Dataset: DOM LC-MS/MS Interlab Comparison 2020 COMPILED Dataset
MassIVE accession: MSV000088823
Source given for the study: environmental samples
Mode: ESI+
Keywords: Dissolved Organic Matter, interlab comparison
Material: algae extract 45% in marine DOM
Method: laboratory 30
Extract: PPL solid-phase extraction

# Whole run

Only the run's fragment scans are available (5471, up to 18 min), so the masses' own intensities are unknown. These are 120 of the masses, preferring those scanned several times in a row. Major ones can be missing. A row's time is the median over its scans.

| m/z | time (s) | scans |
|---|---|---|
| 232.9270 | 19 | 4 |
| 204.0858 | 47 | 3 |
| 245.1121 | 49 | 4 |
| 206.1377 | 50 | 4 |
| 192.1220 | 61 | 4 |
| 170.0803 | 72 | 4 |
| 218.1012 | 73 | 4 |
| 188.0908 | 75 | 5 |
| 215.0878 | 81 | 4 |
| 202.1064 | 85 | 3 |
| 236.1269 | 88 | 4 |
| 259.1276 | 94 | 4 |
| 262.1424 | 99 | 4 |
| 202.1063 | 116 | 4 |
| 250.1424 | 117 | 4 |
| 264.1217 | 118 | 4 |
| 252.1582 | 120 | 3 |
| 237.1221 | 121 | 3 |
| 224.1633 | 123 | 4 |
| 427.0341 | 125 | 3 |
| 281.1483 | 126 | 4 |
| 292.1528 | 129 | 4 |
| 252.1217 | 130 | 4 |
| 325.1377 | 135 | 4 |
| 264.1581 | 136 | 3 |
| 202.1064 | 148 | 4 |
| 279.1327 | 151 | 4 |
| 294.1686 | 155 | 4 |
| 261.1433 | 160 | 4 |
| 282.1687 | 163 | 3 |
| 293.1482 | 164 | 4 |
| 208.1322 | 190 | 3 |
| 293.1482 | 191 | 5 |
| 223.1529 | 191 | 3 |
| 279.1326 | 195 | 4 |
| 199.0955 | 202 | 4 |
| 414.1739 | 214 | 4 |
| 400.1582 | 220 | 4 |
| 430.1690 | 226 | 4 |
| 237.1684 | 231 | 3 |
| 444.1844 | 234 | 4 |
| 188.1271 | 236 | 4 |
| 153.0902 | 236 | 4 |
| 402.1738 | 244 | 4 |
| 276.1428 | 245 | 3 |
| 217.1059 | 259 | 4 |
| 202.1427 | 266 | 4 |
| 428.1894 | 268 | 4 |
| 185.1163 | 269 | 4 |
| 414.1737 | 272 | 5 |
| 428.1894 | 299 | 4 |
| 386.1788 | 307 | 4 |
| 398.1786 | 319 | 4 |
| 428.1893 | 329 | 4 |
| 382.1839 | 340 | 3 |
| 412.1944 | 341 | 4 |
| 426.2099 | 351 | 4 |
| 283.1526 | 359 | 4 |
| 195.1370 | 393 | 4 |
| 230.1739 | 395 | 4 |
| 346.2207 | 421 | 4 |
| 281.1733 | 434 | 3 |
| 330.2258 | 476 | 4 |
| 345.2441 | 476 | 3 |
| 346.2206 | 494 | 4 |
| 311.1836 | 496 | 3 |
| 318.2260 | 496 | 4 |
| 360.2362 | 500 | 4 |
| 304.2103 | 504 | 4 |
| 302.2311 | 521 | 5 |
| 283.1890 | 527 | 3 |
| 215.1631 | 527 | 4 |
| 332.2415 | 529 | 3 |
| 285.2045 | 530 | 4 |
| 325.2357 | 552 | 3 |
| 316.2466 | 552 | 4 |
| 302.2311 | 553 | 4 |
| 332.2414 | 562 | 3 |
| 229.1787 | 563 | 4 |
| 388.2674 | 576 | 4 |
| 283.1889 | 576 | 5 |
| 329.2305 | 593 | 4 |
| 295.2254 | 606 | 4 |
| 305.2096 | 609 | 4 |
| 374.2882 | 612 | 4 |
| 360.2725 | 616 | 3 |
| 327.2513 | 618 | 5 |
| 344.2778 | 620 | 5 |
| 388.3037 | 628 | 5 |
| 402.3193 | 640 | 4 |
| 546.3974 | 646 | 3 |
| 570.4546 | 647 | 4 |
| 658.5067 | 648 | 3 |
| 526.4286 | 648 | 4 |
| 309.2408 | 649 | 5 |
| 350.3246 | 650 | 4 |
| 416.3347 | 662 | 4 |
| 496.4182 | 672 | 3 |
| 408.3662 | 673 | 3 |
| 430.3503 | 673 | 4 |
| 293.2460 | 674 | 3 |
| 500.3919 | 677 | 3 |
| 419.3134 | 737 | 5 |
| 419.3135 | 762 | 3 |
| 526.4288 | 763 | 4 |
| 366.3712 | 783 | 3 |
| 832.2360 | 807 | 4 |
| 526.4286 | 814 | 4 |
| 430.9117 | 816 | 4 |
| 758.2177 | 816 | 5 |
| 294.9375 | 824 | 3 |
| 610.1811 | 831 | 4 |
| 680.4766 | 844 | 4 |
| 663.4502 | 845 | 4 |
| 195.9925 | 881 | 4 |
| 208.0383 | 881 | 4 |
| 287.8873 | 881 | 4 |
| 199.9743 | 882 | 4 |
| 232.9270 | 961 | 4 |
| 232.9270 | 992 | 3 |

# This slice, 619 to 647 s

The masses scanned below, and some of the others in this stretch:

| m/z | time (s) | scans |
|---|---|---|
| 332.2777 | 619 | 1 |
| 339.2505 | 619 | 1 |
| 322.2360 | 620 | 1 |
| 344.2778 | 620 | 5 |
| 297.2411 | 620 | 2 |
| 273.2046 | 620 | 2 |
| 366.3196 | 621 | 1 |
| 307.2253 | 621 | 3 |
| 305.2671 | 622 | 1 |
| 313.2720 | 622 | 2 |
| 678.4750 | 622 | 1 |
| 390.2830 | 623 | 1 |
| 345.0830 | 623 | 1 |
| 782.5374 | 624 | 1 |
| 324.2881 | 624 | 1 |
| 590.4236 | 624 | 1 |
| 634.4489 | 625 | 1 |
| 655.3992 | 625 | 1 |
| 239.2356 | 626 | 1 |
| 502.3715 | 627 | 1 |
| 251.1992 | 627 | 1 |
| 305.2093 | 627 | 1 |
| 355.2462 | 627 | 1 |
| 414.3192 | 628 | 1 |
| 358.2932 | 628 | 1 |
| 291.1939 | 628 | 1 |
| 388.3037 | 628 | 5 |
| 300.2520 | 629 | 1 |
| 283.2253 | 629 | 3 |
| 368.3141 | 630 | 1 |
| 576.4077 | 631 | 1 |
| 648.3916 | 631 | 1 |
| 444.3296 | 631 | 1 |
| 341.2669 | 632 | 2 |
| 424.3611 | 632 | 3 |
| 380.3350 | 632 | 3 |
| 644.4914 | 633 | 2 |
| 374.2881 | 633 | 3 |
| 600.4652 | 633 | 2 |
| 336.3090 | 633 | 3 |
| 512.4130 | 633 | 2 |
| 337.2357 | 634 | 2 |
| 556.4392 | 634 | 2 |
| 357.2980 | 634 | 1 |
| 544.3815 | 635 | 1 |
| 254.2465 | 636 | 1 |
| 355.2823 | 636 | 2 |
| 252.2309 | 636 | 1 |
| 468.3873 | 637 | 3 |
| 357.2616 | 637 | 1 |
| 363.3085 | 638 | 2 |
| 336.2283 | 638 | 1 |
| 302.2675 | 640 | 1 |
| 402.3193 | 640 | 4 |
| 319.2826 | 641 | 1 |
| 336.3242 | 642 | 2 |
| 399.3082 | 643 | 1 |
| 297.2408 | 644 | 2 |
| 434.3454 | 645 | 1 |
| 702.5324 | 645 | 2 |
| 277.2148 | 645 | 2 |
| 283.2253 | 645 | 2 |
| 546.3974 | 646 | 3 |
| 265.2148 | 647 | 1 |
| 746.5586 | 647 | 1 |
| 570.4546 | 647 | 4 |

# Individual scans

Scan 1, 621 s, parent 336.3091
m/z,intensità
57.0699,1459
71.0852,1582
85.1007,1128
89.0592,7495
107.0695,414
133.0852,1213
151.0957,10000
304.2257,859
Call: [M+NH4]+ of C18H38O4; a weak lead is Triethylene Glycol Monododecyl Ether, CCCCCCCCCCCCOCCOCCOCCO or something close to it. Class: Organooxygen compounds.
Peaks:
  57.0699 C4H9+
  71.0852 C5H11+
  85.1007 C6H13+
  107.0695 C4H11O3+
  151.0957 C6H15O4+

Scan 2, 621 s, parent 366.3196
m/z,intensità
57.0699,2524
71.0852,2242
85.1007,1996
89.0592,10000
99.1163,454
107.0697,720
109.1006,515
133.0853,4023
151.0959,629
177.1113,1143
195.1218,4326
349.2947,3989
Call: Likely formula C19H40O5 ([M+NH4]+, ion C19H44NO5+). Class: Organooxygen compounds.
Candidates for C19H40O5 [M+NH4]+, with the chance of each:
  2-[2-[2-(2-undecoxyethoxy)ethoxy]ethoxy]ethanol, CCCCCCCCCCCOCCOCCOCCOCCO 0.50
  2-[2-[2-[2-(9-methyldecoxy)ethoxy]ethoxy]ethoxy]ethanol, CC(C)CCCCCCCCOCCOCCOCCOCCO 0.04
  not listed 0.46
Peaks:
  57.0699 C4H9+
  71.0852 C5H11+
  85.1007 C6H13+
  99.1163 C7H15+
  107.0697 C4H11O3+
  109.1006 C8H13+
  151.0959 C6H15O4+
  195.1218 C8H19O5+

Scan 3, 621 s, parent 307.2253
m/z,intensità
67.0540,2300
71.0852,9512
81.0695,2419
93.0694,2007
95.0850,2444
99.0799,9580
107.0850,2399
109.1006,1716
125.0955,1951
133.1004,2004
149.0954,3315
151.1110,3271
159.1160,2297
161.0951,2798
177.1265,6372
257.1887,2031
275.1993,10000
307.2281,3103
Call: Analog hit: FA 18:3;O | [M+H]+ | delta +12.0000 | +C. Formula C19H30O3, [M+H]+. The scaffold is a hypothesis.
Peaks:
  67.0540 C5H7+
  71.0852 C5H11+
  81.0695 C6H9+
  93.0694 C7H9+
  95.0850 C7H11+
  99.0799 C6H11O+
  107.0850 C8H11+
  109.1006 C8H13+
  125.0955 C8H13O+
  133.1004 C10H13+
  149.0954 C10H13O+
  151.1110 C10H15O+
  159.1160 C12H15+
  177.1265 C12H17O+
  307.2281 C19H31O3+ precursor

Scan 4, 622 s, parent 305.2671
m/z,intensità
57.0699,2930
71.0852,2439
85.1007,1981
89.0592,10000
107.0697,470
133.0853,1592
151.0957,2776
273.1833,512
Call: Likely 2-[2-(2-undecoxyethoxy)ethoxy]ethanol, CCCCCCCCCCCOCCOCCOCCO or a close isomer (C17H36O4, [M+H]+).
Peaks:
  57.0699 C4H9+
  71.0852 C5H11+
  85.1007 C6H13+
  107.0697 C4H11O3+
  151.0957 C6H15O4+

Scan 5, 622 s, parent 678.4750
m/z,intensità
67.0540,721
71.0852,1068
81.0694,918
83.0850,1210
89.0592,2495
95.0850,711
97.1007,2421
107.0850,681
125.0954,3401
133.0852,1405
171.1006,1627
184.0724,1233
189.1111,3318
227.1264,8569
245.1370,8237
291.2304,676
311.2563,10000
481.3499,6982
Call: Best ion formula, uncertain: C35H68NO11+. A better scan would help confirm this.
Candidates for C35H64O11 [M+NH4]+, with the chance of each:
  CCCCCCCCCc1ccc(OCCOCCOCCOCCOCCOCCOCCOCCOCCOCCO)cc1 0.24
  CCCCCCCCCc1ccccc1OCCOCCOCCOCCOCCOCCOCCOCCOCCOCCO 0.06
  not listed 0.70
Peaks:
  67.0540 C5H7+
  71.0852 C5H11+
  81.0694 C6H9+
  83.0850 C6H11+
  89.0592 C4H9O2+
  95.0850 C7H11+
  97.1007 C7H13+
  107.0850 C8H11+
  125.0954 C8H13O+
  133.0852 C6H13O3+
  171.1006 C9H15O3+
  189.1111 C9H17O4+
  227.1264 C12H19O4+
  245.1370 C12H21O5+
  291.2304 C19H31O2+
  311.2563 C19H35O3+

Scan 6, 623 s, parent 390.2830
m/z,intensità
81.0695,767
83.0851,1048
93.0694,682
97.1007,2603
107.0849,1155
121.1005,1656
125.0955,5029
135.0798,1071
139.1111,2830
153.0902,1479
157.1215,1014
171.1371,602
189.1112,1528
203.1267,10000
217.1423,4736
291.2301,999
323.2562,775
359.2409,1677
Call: Likely formula C20H36O6 ([M+NH4]+, ion C20H40NO6+). Class: Fatty Acyls.
Peaks:
  81.0695 C6H9+
  83.0851 C6H11+
  93.0694 C7H9+
  97.1007 C7H13+
  107.0849 C8H11+
  121.1005 C9H13+
  125.0955 C8H13O+
  135.0798 C9H11O+
  139.1111 C9H15O+
  153.0902 C9H13O2+
  157.1215 C9H17O2+
  171.1371 C10H19O2+
  189.1112 C9H17O4+
  203.1267 C10H19O4+
  217.1423 C11H21O4+
  291.2301 C19H31O2+
  359.2409 C19H35O6+ (loss of CH5N)

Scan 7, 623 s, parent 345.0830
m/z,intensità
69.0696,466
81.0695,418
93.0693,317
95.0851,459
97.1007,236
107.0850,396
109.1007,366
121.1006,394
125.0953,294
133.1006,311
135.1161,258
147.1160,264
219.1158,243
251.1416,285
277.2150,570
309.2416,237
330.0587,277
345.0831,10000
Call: By mass alone: 135.1161 C10H15+, 133.1006 C10H13+, 125.0953 C8H13O+, 121.1006 C9H13+, 109.1007 C8H13+, 107.0850 C8H11+, 97.1007 C7H13+, 95.0851 C7H11+, 93.0693 C7H9+, 81.0695 C6H9+, 69.0696 C5H9+.

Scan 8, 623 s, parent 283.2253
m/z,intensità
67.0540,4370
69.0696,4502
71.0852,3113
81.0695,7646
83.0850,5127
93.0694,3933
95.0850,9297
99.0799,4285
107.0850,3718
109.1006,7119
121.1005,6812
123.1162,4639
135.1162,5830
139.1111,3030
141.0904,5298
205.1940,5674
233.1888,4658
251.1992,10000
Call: Level 3: related to FA 18:3;O, with -C (-12.0000 Da). So [M+H]+ of C17H30O3. Treat the relationship as a lead only.
Peaks:
  67.0540 C5H7+
  69.0696 C5H9+
  71.0852 C5H11+
  81.0695 C6H9+
  83.0850 C6H11+
  93.0694 C7H9+
  95.0850 C7H11+
  99.0799 C6H11O+
  107.0850 C8H11+
  109.1006 C8H13+
  121.1005 C9H13+
  123.1162 C9H15+
  135.1162 C10H15+
  139.1111 C9H15O+

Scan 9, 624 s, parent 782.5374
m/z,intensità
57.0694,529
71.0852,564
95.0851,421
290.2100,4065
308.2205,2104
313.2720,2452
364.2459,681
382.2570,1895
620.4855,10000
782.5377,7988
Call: Losses from the precursor: C6H10O5 to 620.4855. By mass alone: 71.0852 C5H11+, 57.0694 C4H9+.

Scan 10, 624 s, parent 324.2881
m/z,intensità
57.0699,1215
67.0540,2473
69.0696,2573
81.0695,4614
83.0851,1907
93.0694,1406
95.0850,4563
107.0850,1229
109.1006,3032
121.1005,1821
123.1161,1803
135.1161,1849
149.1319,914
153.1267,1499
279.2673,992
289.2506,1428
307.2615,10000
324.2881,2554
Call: Ion formula C20H38NO2+; adduct and structure open.
Peaks:
  57.0699 C4H9+
  67.0540 C5H7+
  69.0696 C5H9+
  81.0695 C6H9+
  83.0851 C6H11+
  93.0694 C7H9+
  95.0850 C7H11+
  107.0850 C8H11+
  109.1006 C8H13+
  121.1005 C9H13+
  123.1161 C9H15+
  135.1161 C10H15+
  149.1319 C11H17+
  153.1267 C10H17O+
  279.2673 C19H35O+ (loss of CH3NO)
  289.2506 C20H33O+ (loss of H2O + NH3)
  307.2615 C20H35O2+ (loss of NH3)
  324.2881 C20H38NO2+ precursor

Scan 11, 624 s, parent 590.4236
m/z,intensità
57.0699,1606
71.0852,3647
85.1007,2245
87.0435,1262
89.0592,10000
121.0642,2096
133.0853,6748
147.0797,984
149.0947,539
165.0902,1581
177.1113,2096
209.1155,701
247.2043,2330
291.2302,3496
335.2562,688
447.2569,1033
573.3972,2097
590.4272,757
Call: [M+NH4]+ of C31H56O9; a weak lead is CCCCCCCCCc1ccc(OCCOCCOCCOCCOCCOCCOCCOCCO)cc1 or something close to it.
Candidates for C31H56O9 [M+NH4]+, with the chance of each:
  CCCCCCCCCc1ccc(OCCOCCOCCOCCOCCOCCOCCOCCO)cc1 0.30
  CCCCCCC(C)(C)c1ccc(OCCOCCOCCOCCOCCOCCOCCOCCO)cc1 0.20
  not listed 0.50
Peaks:
  57.0699 C4H9+
  71.0852 C5H11+
  85.1007 C6H13+
  87.0435 C4H7O2+
  121.0642 C8H9O+
  147.0797 C10H11O+
  149.0947 C10H13O+
  165.0902 C10H13O2+
  209.1155 C12H17O3+
  247.2043 C17H27O+
  291.2302 C19H31O2+
  447.2569 C22H39O9+
  573.3972 C31H57O9+ (loss of NH3)
  590.4272 C31H60NO9+ precursor

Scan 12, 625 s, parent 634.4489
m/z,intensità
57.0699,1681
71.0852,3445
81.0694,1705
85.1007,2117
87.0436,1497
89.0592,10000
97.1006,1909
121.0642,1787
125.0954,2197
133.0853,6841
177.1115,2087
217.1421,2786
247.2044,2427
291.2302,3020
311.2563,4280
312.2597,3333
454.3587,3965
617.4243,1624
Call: Formula C33H60O10, ion [M+NH4]+. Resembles Nonoxynol-9 (CCCCCCCCCc1ccc(OCCOCCOCCOCCOCCOCCOCCOCCOCCO)cc1) but not peak for peak; possibly an isomer. Belongs to Benzenoids / Phenol ethers.
Peaks:
  57.0699 C4H9+
  71.0852 C5H11+
  85.1007 C6H13+
  87.0436 C4H7O2+
  89.0592 C4H9O2+
  121.0642 C8H9O+
  133.0853 C6H13O3+
  177.1115 C8H17O4+
  247.2044 C17H27O+
  291.2302 C19H31O2+
  617.4243 C33H61O10+ (loss of NH3)

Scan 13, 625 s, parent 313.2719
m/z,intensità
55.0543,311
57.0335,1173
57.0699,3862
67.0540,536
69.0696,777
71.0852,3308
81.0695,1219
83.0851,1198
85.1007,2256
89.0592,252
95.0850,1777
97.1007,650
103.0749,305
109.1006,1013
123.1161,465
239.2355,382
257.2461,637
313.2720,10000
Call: Comes out with scan 2, and the two masses fit one molecule, C19H40O5, as [M+NH4]+ there and [M+H-2H2O]+ here. So this ion is probably C19H37O3+.
Peaks:
  55.0543 C4H7+
  57.0335 C3H5O+
  57.0699 C4H9+
  67.0540 C5H7+
  69.0696 C5H9+
  71.0852 C5H11+
  81.0695 C6H9+
  83.0851 C6H11+
  85.1007 C6H13+
  95.0850 C7H11+
  97.1007 C7H13+
  103.0749 C5H11O2+
  109.1006 C8H13+
  123.1161 C9H15+
  239.2355 C16H31O+ (loss of C3H6O2)
  257.2461 C16H33O2+ (loss of C3H4O)
  313.2720 C19H37O3+ precursor

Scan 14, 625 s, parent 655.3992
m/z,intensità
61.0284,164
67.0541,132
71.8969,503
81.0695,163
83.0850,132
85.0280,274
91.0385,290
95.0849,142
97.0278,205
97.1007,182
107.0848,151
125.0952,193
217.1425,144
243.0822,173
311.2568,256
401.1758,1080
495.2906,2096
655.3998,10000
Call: Tentative formulas, best first: C33H60NaO11+ 0.30. By mass alone: 125.0952 C8H13O+, 107.0848 C8H11+, 97.1007 C7H13+, 97.0278 C5H5O2+, 95.0849 C7H11+, 91.0385 C3H7O3+, 85.0280 C4H5O2+, 83.0850 C6H11+, 81.0695 C6H9+, 67.0541 C5H7+, 61.0284 C2H5O2+.

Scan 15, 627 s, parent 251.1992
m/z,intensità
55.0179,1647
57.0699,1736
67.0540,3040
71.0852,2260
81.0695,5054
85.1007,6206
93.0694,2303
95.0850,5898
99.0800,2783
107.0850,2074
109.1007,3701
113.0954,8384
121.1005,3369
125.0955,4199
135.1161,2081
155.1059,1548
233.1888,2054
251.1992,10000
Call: Ion formula C16H27O2+; adduct and structure open.
Peaks:
  55.0179 C3H3O+
  57.0699 C4H9+
  67.0540 C5H7+
  71.0852 C5H11+
  81.0695 C6H9+
  85.1007 C6H13+
  93.0694 C7H9+
  95.0850 C7H11+
  99.0800 C6H11O+
  107.0850 C8H11+
  109.1007 C8H13+
  113.0954 C7H13O+
  121.1005 C9H13+
  125.0955 C8H13O+
  135.1161 C10H15+
  155.1059 C9H15O2+ (loss of C7H12)
  233.1888 C16H25O+ (loss of H2O)
  251.1992 C16H27O2+ precursor

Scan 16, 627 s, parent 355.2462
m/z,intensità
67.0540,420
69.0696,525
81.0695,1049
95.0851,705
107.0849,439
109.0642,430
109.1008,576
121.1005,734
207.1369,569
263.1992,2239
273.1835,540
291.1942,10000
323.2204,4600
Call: Likely formula C20H34O5 ([M+H]+, ion C20H35O5+).
Peaks:
  67.0540 C5H7+
  69.0696 C5H9+
  81.0695 C6H9+
  95.0851 C7H11+
  107.0849 C8H11+
  109.0642 C7H9O+
  109.1008 C8H13+
  121.1005 C9H13+
  207.1369 C13H19O2+
  263.1992 C17H27O2+ (loss of C3H8O3)
  273.1835 C18H25O2+
  291.1942 C18H27O3+
  323.2204 C19H31O4+ (loss of CH4O)

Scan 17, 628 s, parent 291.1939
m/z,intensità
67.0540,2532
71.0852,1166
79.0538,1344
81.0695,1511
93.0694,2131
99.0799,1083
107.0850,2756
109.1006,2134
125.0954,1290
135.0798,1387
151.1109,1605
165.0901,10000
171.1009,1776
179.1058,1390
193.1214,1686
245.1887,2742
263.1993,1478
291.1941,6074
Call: Ion formula C18H27O3+; adduct and structure open.
Peaks:
  67.0540 C5H7+
  71.0852 C5H11+
  79.0538 C6H7+
  81.0695 C6H9+
  93.0694 C7H9+
  99.0799 C6H11O+
  107.0850 C8H11+
  109.1006 C8H13+
  125.0954 C8H13O+
  135.0798 C9H11O+
  151.1109 C10H15O+
  165.0901 C10H13O2+
  171.1009 C9H15O3+
  179.1058 C11H15O2+
  193.1214 C12H17O2+ (loss of C6H10O)
  245.1887 C17H25O+ (loss of CH2O2)
  263.1993 C17H27O2+ (loss of CO)
  291.1941 C18H27O3+ precursor

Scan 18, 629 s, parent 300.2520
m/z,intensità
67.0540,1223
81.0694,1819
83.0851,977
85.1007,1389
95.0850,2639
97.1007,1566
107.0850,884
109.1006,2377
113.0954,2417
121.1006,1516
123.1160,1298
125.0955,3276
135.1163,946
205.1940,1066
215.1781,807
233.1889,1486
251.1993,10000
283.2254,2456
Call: Appears at about the same time as scan 8, and together they fit one molecule, C17H30O3, as [M+H]+ there and [M+NH4]+ here. So this ion is probably C17H34NO3+.
Peaks:
  67.0540 C5H7+
  81.0694 C6H9+
  83.0851 C6H11+
  85.1007 C6H13+
  95.0850 C7H11+
  97.1007 C7H13+
  107.0850 C8H11+
  109.1006 C8H13+
  113.0954 C7H13O+
  121.1006 C9H13+
  123.1160 C9H15+
  125.0955 C8H13O+
  135.1163 C10H15+
  205.1940 C15H25+
  215.1781 C16H23+
  233.1889 C16H25O+
  251.1993 C16H27O2+
  283.2254 C17H31O3+ (loss of NH3)

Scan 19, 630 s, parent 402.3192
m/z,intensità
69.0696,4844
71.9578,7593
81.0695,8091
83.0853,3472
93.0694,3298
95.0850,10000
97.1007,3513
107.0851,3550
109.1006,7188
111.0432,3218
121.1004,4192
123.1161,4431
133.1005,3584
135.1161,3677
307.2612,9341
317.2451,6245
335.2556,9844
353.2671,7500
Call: Ion formula C22H44NO5+; adduct and structure open.
Peaks:
  69.0696 C5H9+
  81.0695 C6H9+
  83.0853 C6H11+
  93.0694 C7H9+
  95.0850 C7H11+
  97.1007 C7H13+
  107.0851 C8H11+
  109.1006 C8H13+
  111.0432 C6H7O2+
  121.1004 C9H13+
  123.1161 C9H15+
  133.1005 C10H13+
  135.1161 C10H15+
  307.2612 C20H35O2+
  317.2451 C21H33O2+
  335.2556 C21H35O3+
  353.2671 C21H37O4+

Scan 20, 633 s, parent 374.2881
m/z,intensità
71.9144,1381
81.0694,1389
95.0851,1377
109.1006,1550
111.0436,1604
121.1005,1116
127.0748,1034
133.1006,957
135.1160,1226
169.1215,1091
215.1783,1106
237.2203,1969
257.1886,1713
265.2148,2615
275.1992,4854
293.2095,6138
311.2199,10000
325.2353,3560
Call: Likely formula C20H36O5 ([M+NH4]+, ion C20H40NO5+).
Peaks:
  81.0694 C6H9+
  95.0851 C7H11+
  109.1006 C8H13+
  111.0436 C6H7O2+
  121.1005 C9H13+
  127.0748 C7H11O2+
  133.1006 C10H13+
  135.1160 C10H15+
  169.1215 C10H17O2+
  237.2203 C16H29O+
  257.1886 C18H25O+
  265.2148 C17H29O2+
  275.1992 C18H27O2+
  293.2095 C18H29O3+
  311.2199 C18H31O4+
  325.2353 C19H33O4+

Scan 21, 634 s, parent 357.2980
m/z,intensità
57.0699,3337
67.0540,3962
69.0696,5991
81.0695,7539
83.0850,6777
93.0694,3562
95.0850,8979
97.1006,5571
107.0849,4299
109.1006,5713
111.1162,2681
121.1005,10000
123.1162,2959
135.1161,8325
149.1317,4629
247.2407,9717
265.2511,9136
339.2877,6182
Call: Lipid MG 18:1 (C21H40O4, [M+H]+), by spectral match. Belongs to monoacylglycerol.
Peaks:
  57.0699 C4H9+
  67.0540 C5H7+
  69.0696 C5H9+
  81.0695 C6H9+
  83.0850 C6H11+
  93.0694 C7H9+
  95.0850 C7H11+
  97.1006 C7H13+
  107.0849 C8H11+
  109.1006 C8H13+
  111.1162 C8H15+
  121.1005 C9H13+
  123.1162 C9H15+
  135.1161 C10H15+
  149.1317 C11H17+
  247.2407 C18H31+
  265.2511 C18H33O+ (loss of C3H8O3)
  339.2877 C21H39O3+ (loss of H2O)

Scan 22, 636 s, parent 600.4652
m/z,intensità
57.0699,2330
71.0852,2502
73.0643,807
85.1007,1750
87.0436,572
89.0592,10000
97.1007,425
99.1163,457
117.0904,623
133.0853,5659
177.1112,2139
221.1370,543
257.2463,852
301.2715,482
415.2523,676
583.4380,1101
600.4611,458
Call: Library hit: Polidocanol; C30H62O10; [M+NH4]+; O(CCOCCOCCCCCCCCCCCC)CCOCCOCCOCCOCCOCCOCCO. Chain isomers are possible.
Peaks:
  57.0699 C4H9+
  71.0852 C5H11+
  73.0643 C4H9O+
  85.1007 C6H13+
  87.0436 C4H7O2+
  89.0592 C4H9O2+
  97.1007 C7H13+
  99.1163 C7H15+
  117.0904 C6H13O2+
  133.0853 C6H13O3+
  177.1112 C8H17O4+
  221.1370 C10H21O5+
  257.2463 C16H33O2+
  301.2715 C18H37O3+
  415.2523 C18H39O10+
  583.4380 C30H63O10+ (loss of NH3)
  600.4611 C30H66NO10+ precursor

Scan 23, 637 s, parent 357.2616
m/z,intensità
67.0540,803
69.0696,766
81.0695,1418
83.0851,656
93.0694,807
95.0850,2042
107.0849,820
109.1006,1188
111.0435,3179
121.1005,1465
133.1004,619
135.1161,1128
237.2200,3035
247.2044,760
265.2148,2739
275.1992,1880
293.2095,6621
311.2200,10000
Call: Appears at about the same time as scan 20, and the two masses fit one molecule, C20H36O5, as [M+NH4]+ there and [M+H]+ here. So this ion is probably C20H37O5+.
Peaks:
  67.0540 C5H7+
  69.0696 C5H9+
  81.0695 C6H9+
  83.0851 C6H11+
  93.0694 C7H9+
  95.0850 C7H11+
  107.0849 C8H11+
  109.1006 C8H13+
  111.0435 C6H7O2+
  121.1005 C9H13+
  133.1004 C10H13+
  135.1161 C10H15+
  237.2200 C16H29O+
  247.2044 C17H27O+
  265.2148 C17H29O2+ (loss of C3H8O3)
  275.1992 C18H27O2+
  293.2095 C18H29O3+
  311.2200 C18H31O4+ (loss of C2H6O)

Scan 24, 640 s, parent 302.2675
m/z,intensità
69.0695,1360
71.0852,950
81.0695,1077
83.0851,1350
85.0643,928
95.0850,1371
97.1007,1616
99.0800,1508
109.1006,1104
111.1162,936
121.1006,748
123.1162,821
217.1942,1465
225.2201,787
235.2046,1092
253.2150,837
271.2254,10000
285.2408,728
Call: Ion formula C17H36NO3+; adduct and structure open.
Peaks:
  69.0695 C5H9+
  71.0852 C5H11+
  81.0695 C6H9+
  83.0851 C6H11+
  85.0643 C5H9O+
  95.0850 C7H11+
  97.1007 C7H13+
  99.0800 C6H11O+
  109.1006 C8H13+
  111.1162 C8H15+
  121.1006 C9H13+
  123.1162 C9H15+
  217.1942 C16H25+
  225.2201 C15H29O+ (loss of C2H7NO2)
  235.2046 C16H27O+
  253.2150 C16H29O2+
  271.2254 C16H31O3+ (loss of CH5N)
  285.2408 C17H33O3+ (loss of NH3)

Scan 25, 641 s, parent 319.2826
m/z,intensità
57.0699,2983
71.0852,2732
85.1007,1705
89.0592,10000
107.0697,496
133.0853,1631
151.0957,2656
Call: [M+H]+ of Triethylene Glycol Monododecyl Ether (C18H38O4); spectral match. CCCCCCCCCCCCOCCOCCOCCO Branching and double-bond position are not determined by this spectrum.
Peaks:
  57.0699 C4H9+
  71.0852 C5H11+
  85.1007 C6H13+
  107.0697 C4H11O3+
  151.0957 C6H15O4+

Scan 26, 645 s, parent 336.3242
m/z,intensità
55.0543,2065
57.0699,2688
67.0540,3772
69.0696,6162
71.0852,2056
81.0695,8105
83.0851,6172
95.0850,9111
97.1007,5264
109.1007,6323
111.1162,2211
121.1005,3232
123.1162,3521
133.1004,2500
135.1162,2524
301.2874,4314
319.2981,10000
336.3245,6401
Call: Likely formula C22H41NO ([M+H]+, ion C22H42NO+).
Peaks:
  55.0543 C4H7+
  57.0699 C4H9+
  67.0540 C5H7+
  69.0696 C5H9+
  71.0852 C5H11+
  81.0695 C6H9+
  83.0851 C6H11+
  95.0850 C7H11+
  97.1007 C7H13+
  109.1007 C8H13+
  111.1162 C8H15+
  121.1005 C9H13+
  123.1162 C9H15+
  133.1004 C10H13+
  135.1162 C10H15+
  301.2874 C22H37+ (loss of H2O + NH3)
  319.2981 C22H39O+ (loss of NH3)
  336.3245 C22H42NO+ precursor

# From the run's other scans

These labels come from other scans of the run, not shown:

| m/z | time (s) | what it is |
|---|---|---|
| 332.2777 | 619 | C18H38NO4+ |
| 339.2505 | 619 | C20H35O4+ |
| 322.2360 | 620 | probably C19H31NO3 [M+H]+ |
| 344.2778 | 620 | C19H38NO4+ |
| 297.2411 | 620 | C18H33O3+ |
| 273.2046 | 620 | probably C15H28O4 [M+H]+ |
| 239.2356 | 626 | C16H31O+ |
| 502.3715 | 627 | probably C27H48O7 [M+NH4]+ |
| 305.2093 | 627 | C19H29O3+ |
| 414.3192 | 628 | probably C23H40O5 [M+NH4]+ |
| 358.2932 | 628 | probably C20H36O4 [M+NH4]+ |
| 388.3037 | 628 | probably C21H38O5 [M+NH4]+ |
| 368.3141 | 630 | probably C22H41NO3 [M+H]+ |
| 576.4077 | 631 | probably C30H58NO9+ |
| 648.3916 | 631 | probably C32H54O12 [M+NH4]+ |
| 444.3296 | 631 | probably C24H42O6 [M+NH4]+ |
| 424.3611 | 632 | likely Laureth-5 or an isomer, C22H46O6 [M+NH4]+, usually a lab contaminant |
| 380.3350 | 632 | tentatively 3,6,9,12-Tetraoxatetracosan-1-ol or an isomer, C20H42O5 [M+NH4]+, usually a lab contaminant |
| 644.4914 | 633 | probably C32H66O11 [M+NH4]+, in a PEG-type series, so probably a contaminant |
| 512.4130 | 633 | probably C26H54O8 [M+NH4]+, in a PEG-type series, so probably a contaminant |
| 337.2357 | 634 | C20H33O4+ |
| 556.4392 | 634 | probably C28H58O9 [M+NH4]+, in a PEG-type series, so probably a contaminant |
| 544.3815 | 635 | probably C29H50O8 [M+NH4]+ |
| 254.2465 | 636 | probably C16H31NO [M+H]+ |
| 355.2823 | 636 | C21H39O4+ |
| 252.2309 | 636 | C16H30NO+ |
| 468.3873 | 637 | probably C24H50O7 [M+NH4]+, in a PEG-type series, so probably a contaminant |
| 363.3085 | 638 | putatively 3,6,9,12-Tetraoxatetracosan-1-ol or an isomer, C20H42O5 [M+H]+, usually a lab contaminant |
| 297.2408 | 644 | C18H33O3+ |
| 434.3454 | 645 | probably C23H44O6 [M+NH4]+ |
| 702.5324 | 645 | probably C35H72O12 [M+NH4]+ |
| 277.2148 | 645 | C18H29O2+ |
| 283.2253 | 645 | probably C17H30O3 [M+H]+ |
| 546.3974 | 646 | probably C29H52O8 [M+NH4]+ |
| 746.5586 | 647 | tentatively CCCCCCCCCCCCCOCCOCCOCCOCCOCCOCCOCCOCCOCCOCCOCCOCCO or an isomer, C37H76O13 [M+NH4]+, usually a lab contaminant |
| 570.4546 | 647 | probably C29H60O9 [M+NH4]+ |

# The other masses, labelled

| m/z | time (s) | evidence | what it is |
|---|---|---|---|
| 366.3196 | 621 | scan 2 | probably C19H40O5 [M+NH4]+ |
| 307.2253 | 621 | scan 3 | probably C19H30O3 [M+H]+ |
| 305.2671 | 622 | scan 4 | likely 2-[2-(2-undecoxyethoxy)ethoxy]ethanol or an isomer, C17H36O4 [M+H]+, usually a lab contaminant |
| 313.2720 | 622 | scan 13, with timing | probably [M+H-2H2O]+ of the molecule that gives 366.3196 (C19H40O5) |
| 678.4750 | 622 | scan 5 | tentatively C35H68NO11+ |
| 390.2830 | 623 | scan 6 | probably C20H36O6 [M+NH4]+ |
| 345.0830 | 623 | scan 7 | unlabelled |
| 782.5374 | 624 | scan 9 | unlabelled |
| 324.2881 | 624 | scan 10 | C20H38NO2+ |
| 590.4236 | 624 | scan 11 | tentatively CCCCCCCCCc1ccc(OCCOCCOCCOCCOCCOCCOCCOCCO)cc1 or an isomer, C31H56O9 [M+NH4]+, usually a lab contaminant |
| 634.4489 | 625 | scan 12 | tentatively Nonoxynol-9 or an isomer, C33H60O10 [M+NH4]+, usually a lab contaminant |
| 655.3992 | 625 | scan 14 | unlabelled |
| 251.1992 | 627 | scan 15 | C16H27O2+ |
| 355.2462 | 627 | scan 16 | probably C20H34O5 [M+H]+ |
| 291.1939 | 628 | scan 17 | C18H27O3+ |
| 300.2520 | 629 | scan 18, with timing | probably [M+NH4]+ of the molecule that gives 283.2253 (C17H30O3) |
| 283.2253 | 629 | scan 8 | probably C17H30O3 [M+H]+ |
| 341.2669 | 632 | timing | probably [M+H]+ of the molecule that gives 358.2932 (C20H36O4) |
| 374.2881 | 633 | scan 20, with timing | probably [M+NH4]+ of the molecule that gives 357.2616 (C20H36O5) |
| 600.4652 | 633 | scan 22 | putatively Polidocanol or an isomer, C30H62O10 [M+NH4]+, usually a lab contaminant |
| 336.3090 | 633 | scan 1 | tentatively Triethylene Glycol Monododecyl Ether or an isomer, C18H38O4 [M+NH4]+, usually a lab contaminant |
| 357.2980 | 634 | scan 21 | putatively MG 18:1, C21H40O4 [M+H]+ |
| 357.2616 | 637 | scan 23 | probably C20H36O5 [M+H]+ |
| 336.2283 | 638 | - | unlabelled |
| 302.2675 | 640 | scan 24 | C17H36NO3+ |
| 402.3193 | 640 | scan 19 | C22H44NO5+ |
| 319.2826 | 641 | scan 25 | putatively Triethylene Glycol Monododecyl Ether or an isomer, C18H38O4 [M+H]+, usually a lab contaminant |
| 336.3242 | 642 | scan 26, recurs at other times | probably C22H41NO [M+H]+ (perhaps background, or a peak's tail) |
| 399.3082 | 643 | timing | probably [M+H-H2O]+ of the molecule that gives 434.3454 (C23H44O6) |
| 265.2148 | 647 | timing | probably [M+H-H2O]+ of the molecule that gives 283.2253 (C17H30O3) |

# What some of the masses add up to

- At 621 s, 2 masses probably come from one molecule, C19H40O5: 366.3196 [M+NH4]+ and 313.2720 [M+H-2H2O]+.
- At 628 s, 2 masses probably come from one molecule, C20H36O4: 358.2932 [M+NH4]+ and 341.2669 [M+H]+.
- At 629 s, 2 masses probably come from one molecule, C17H30O3: 283.2253 [M+H]+ and 300.2520 [M+NH4]+.
- At 637 s, 2 masses probably come from one molecule, C20H36O5: 357.2616 [M+H]+ and 374.2881 [M+NH4]+.
- At 645 s, 2 masses probably come from one molecule, C23H44O6: 434.3454 [M+NH4]+ and 399.3082 [M+H-H2O]+.
- At 645 s, 2 masses probably come from one molecule, C17H30O3: 283.2253 [M+H]+ and 265.2148 [M+H-H2O]+.